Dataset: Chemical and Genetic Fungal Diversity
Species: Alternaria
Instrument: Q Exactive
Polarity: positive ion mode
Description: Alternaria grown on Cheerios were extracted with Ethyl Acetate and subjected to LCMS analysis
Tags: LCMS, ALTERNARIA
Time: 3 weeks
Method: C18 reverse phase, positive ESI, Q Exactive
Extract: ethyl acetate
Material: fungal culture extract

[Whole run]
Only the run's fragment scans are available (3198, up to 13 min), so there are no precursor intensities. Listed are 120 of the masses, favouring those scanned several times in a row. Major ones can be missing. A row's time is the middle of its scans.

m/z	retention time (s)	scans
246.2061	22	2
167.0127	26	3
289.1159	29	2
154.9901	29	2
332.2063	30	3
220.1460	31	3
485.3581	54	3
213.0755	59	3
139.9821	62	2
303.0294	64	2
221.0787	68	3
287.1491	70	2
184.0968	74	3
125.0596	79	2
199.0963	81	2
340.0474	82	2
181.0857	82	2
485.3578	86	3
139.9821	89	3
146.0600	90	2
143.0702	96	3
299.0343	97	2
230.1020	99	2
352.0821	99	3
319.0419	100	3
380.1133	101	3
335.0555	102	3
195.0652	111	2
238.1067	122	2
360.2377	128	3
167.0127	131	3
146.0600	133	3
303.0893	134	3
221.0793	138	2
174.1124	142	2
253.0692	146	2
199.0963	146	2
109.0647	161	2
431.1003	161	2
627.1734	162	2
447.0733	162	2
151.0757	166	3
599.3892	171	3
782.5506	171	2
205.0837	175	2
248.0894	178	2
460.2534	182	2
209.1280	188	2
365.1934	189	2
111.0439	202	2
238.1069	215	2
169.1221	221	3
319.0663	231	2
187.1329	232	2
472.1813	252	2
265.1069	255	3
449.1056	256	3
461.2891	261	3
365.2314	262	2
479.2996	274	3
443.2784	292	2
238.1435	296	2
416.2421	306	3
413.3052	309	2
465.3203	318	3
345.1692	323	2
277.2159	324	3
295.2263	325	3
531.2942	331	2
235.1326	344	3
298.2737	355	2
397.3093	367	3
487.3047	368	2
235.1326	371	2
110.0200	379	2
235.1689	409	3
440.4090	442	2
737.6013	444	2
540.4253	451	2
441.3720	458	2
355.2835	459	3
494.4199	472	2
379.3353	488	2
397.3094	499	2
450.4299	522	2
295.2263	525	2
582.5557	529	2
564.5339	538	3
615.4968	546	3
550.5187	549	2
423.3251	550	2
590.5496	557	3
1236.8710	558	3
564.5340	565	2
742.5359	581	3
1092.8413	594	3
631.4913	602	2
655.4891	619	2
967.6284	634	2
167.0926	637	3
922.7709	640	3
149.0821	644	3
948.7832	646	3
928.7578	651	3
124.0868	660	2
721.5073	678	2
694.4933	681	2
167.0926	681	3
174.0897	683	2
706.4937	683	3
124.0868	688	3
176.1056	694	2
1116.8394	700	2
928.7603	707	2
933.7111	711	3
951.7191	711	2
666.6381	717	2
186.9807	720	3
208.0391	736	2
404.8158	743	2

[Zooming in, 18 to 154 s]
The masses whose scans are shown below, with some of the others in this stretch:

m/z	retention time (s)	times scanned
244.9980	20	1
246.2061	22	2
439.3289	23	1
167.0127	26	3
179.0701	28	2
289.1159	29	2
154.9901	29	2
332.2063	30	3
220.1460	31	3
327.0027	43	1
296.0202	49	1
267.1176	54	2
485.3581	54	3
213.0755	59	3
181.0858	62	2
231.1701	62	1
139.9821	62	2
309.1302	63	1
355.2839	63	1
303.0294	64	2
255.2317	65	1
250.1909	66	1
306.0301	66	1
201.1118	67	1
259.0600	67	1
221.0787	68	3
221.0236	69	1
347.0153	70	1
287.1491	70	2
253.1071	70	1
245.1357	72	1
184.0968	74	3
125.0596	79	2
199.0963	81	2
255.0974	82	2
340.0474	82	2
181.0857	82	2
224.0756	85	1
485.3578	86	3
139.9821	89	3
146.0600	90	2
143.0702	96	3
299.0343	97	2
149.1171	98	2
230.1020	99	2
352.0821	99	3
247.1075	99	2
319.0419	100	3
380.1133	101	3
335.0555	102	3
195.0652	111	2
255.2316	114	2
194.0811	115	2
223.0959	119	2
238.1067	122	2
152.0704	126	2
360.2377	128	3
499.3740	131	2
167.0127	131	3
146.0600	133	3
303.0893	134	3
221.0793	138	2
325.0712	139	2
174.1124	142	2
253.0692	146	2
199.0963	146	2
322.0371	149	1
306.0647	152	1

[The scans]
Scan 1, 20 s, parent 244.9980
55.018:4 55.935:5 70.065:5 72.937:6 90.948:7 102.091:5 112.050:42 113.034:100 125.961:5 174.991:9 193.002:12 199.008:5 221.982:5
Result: Small ions: 113.034 C4H5N2O2+. No formula scored well. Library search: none.

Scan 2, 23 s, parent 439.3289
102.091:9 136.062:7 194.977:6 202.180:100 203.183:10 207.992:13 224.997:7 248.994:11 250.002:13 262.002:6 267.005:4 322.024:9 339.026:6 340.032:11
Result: Small ions: 136.062 C5H6N5+, 102.091 C5H12NO+. No formula scored well. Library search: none.

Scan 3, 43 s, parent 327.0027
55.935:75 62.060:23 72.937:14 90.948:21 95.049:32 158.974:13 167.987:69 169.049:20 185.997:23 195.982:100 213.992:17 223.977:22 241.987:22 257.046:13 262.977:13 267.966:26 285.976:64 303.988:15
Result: Likely inorganic or metal-containing ion.

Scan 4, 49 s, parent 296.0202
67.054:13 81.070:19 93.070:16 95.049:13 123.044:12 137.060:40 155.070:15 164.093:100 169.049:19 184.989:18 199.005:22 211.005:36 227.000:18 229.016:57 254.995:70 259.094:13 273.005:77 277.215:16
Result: Reads as iron adduct ion (FeC11H14NO5+).

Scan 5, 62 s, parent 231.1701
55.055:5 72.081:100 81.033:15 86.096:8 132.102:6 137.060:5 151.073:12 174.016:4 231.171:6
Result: Likely formula C11H22N2O3 ([M+H]+, ion C11H23N2O3+).
Possible structures for C11H22N2O3 [M+H]+ (probability):
Valylleucine, CC(C)CC(NC(=O)C(N)C(C)C)C(=O)O: 0.14
ValylIsoleucine, CCC(C)C(NC(=O)C(N)C(C)C)C(=O)O: 0.06
something else: 0.80
Peak formulas, by exact mass:
231.171 = C11H23N2O3+ (precursor)
132.102 = C6H14NO2+
86.096 = C5H12N+
81.033 = C5H5O+
72.081 = C4H10N+
55.055 = C4H7+

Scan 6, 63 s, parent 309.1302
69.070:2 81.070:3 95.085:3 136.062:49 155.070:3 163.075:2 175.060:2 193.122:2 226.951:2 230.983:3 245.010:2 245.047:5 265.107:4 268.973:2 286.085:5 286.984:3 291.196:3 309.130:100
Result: Tentative composition C14H22NaO6+. Another ion of the same compound would help confirm this.

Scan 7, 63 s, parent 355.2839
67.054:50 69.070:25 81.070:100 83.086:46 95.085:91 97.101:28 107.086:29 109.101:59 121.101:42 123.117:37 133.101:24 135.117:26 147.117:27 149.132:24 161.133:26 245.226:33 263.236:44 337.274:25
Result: Likely formula C21H38O4 ([M+H]+, ion C21H39O4+).
Peak formulas, by exact mass:
337.274 = C21H37O3+
263.236 = C18H31O+
245.226 = C18H29+
161.133 = C12H17+
149.132 = C11H17+
147.117 = C11H15+
135.117 = C10H15+
133.101 = C10H13+
123.117 = C9H15+
121.101 = C9H13+
109.101 = C8H13+
107.086 = C8H11+
97.101 = C7H13+
95.085 = C7H11+
83.086 = C6H11+
81.070 = C6H9+
69.070 = C5H9+
67.054 = C5H7+

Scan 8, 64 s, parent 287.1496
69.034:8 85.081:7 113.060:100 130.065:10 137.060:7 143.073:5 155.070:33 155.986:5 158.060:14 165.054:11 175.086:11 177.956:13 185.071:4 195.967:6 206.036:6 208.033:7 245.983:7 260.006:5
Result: Tentatively C=C(C)C(=O)OCCOCCOCCOC(=O)C(=C)C (C14H22O6, [M+H]+).
Possible structures for C14H22O6 [M+H]+ (probability):
C=C(C)C(=O)OCCOCCOCCOC(=O)C(=C)C: 0.66
something else: 0.34
Peak formulas, by exact mass:
155.070 = C8H11O3+
137.060 = C8H9O2+
113.060 = C6H9O2+
69.034 = C4H5O+

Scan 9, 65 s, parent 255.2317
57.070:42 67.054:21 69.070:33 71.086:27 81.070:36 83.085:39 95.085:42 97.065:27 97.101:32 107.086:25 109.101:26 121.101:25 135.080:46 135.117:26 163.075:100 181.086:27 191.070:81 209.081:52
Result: Ion formula C16H31O2+; adduct and structure open.
Peak formulas, by exact mass:
135.117 = C10H15+
121.101 = C9H13+
109.101 = C8H13+
107.086 = C8H11+
97.101 = C7H13+
97.065 = C6H9O+
95.085 = C7H11+
83.085 = C6H11+
81.070 = C6H9+
71.086 = C5H11+
69.070 = C5H9+
67.054 = C5H7+
57.070 = C4H9+

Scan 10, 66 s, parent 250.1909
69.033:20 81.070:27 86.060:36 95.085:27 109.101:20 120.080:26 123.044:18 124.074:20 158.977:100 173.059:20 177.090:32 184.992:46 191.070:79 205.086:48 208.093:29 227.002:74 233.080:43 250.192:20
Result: Small ions: 120.080 C8H10N+, 109.101 C8H13+, 95.085 C7H11+, 86.060 C4H8NO+, 81.070 C6H9+, 69.033 C4H5O+. Often a marker: 120.080 (phenylalanine immonium); isomers are possible. No formula scored well. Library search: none.

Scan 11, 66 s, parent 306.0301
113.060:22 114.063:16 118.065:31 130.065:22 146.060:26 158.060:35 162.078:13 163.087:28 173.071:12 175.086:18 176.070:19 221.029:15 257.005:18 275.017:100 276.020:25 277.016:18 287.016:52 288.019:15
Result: No formula scored well. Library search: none.

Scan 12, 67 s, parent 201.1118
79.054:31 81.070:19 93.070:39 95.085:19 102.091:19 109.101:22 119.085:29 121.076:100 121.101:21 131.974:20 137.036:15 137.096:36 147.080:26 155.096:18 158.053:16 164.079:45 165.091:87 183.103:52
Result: Likely formula C10H16O4 ([M+H]+, ion C10H17O4+). This scan alone may not settle the call.
Peak formulas, by exact mass:
165.091 = C10H13O2+
147.080 = C10H11O+
137.096 = C9H13O+
121.101 = C9H13+
119.085 = C9H11+
109.101 = C8H13+
95.085 = C7H11+
93.070 = C7H9+
81.070 = C6H9+
79.054 = C6H7+

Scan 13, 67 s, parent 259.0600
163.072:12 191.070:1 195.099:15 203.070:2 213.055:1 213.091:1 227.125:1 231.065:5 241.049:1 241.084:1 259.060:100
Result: Ion formula C14H11O5+; adduct and structure open. This scan alone may not settle the call.

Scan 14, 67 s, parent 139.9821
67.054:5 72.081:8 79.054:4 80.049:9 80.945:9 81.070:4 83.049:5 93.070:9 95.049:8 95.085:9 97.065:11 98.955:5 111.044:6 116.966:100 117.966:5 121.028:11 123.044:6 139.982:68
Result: No formula scored well. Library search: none.

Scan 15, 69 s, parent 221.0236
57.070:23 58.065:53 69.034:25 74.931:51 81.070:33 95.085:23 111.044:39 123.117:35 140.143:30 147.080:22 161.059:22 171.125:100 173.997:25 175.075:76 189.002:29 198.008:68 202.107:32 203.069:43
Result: Reads as calcium adduct ion (CaC5H12N3O2Cl+).

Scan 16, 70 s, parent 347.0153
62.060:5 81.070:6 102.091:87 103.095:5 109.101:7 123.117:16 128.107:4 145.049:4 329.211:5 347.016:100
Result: Small ions: 123.117 C9H15+, 109.101 C8H13+, 102.091 C5H12NO+, 81.070 C6H9+, 62.060 C2H8NO+. Formula candidates: C13H17BrClN2O2+, score 0.13. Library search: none.

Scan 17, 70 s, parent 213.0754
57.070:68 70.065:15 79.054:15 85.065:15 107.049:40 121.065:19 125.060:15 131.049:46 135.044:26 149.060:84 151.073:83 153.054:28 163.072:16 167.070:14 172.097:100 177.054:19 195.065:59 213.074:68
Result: Losses from the precursor: H2O to 195.065, 2 H2O to 177.054, C2H4O2 to 153.054, CH2O2 + H2O to 149.060. Small ions: 167.070 C9H11O3+, 153.054 C8H9O3+, 125.060 C7H9O2+, 121.065 C8H9O+, 107.049 C7H7O+, 85.065 C5H9O+, 79.054 C6H7+, 70.065 C4H8N+, 57.070 C4H9+. No formula scored well. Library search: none.

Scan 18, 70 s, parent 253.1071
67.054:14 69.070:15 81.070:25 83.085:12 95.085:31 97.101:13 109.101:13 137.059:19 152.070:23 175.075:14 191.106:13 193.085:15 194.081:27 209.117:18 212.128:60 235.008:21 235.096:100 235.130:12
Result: Losses from the precursor: H2O to 235.096, CO2 to 209.117, C2H4O2 to 193.085. Small ions: 109.101 C8H13+, 97.101 C7H13+, 95.085 C7H11+, 83.085 C6H11+, 81.070 C6H9+, 69.070 C5H9+, 67.054 C5H7+. No formula scored well. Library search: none.

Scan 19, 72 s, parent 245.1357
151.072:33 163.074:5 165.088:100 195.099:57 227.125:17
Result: Tentative composition C8H17N6O3+.
Peak formulas, by exact mass:
227.125 = C8H15N6O2+
195.099 = C7H11N6O+
165.088 = C6H9N6+

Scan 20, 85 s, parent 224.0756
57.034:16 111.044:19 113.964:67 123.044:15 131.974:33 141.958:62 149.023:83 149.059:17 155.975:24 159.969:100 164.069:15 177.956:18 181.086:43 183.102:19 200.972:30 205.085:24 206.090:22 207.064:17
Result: Small ions: 123.044 C7H7O2+, 111.044 C6H7O2+, 57.034 C3H5O+. No formula scored well. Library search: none.

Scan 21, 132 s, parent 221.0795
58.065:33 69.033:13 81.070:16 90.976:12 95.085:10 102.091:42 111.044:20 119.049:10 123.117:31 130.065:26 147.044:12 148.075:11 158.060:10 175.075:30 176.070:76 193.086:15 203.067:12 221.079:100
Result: Tentative composition C12H13O4+.

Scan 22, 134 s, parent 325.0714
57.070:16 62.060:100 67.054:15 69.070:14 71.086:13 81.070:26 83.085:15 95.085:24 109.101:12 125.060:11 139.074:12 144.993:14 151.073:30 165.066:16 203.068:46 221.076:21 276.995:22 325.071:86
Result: Small ions: 125.060 C7H9O2+, 109.101 C8H13+, 95.085 C7H11+, 83.085 C6H11+, 81.070 C6H9+, 71.086 C5H11+, 69.070 C5H9+, 67.054 C5H7+, 62.060 C2H8NO+, 57.070 C4H9+. No formula scored well. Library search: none.

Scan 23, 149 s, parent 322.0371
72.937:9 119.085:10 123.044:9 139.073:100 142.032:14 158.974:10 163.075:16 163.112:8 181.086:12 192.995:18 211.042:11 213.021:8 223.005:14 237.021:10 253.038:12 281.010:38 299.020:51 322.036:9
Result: Reads as iron adduct ion (FeC13H16NO5+).

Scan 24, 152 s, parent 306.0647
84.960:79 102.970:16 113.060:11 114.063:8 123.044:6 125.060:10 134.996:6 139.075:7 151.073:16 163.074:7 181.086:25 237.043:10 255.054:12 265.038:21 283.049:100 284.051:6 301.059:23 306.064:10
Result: Small ions: 125.060 C7H9O2+, 123.044 C7H7O2+, 113.060 C6H9O2+. No formula scored well. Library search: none.

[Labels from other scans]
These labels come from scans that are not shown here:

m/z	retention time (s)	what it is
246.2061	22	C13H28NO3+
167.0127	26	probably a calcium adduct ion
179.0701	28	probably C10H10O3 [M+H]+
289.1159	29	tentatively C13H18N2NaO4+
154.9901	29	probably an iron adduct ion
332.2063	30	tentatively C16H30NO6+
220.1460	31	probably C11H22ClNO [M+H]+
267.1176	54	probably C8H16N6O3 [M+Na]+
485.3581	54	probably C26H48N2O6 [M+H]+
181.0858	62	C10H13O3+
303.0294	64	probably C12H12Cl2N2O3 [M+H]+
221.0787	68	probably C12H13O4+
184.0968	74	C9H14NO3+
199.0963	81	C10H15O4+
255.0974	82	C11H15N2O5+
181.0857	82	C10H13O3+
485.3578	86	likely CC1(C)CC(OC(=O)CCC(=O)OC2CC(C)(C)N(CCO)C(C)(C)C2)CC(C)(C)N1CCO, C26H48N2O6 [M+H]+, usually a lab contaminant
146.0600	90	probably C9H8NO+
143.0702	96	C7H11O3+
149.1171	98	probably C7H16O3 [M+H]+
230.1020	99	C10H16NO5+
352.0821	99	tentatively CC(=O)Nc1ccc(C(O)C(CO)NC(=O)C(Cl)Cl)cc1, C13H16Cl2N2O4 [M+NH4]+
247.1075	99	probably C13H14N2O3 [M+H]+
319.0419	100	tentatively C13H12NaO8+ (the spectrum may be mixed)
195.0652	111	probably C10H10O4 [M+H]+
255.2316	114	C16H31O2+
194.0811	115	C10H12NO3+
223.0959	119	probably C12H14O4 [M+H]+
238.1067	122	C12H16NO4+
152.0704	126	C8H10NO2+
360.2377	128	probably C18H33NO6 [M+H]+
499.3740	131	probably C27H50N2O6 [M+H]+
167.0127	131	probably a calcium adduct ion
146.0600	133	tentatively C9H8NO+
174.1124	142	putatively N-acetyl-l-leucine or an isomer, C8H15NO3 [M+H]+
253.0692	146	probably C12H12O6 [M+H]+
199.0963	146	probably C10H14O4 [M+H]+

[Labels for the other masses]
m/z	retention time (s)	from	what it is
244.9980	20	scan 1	unknown
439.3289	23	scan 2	unknown
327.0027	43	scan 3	probably an inorganic or metal-containing ion
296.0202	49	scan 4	probably an iron adduct ion
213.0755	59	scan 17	unknown
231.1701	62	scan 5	probably C11H22N2O3 [M+H]+
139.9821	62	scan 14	unknown
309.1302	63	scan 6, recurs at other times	tentatively C14H22NaO6+ (perhaps background, or a peak's tail)
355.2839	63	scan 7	probably C21H38O4 [M+H]+
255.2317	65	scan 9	C16H31O2+
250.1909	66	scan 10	unknown
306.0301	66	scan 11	unknown
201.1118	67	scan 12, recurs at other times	probably C10H16O4 [M+H]+ (perhaps background, or a peak's tail)
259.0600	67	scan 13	probably C14H11O5+
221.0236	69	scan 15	probably a calcium adduct ion
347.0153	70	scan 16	unknown
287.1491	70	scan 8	tentatively C=C(C)C(=O)OCCOCCOCCOC(=O)C(=C)C, C14H22O6 [M+H]+, usually a lab contaminant
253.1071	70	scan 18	unknown
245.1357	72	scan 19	tentatively C8H17N6O3+
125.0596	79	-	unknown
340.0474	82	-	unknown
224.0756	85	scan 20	unknown
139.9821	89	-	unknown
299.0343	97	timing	probably [M+H-2H2O]+ of the molecule that gives 352.0821 (tentatively CC(=O)Nc1ccc(C(O)C(CO)NC(=O)C(Cl)Cl)cc1)
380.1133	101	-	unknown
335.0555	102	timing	probably [M+H]+ of the molecule that gives 352.0821 (tentatively CC(=O)Nc1ccc(C(O)C(CO)NC(=O)C(Cl)Cl)cc1)
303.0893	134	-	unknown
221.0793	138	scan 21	tentatively C12H13O4+
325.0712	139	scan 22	unknown
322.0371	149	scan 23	probably an iron adduct ion
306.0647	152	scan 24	unknown

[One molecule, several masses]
- At 99 s, 3 masses probably come from one molecule, tentatively CC(=O)Nc1ccc(C(O)C(CO)NC(=O)C(Cl)Cl)cc1 (C13H16Cl2N2O4): 352.0821 [M+NH4]+, 335.0555 [M+H]+ and 299.0343 [M+H-2H2O]+.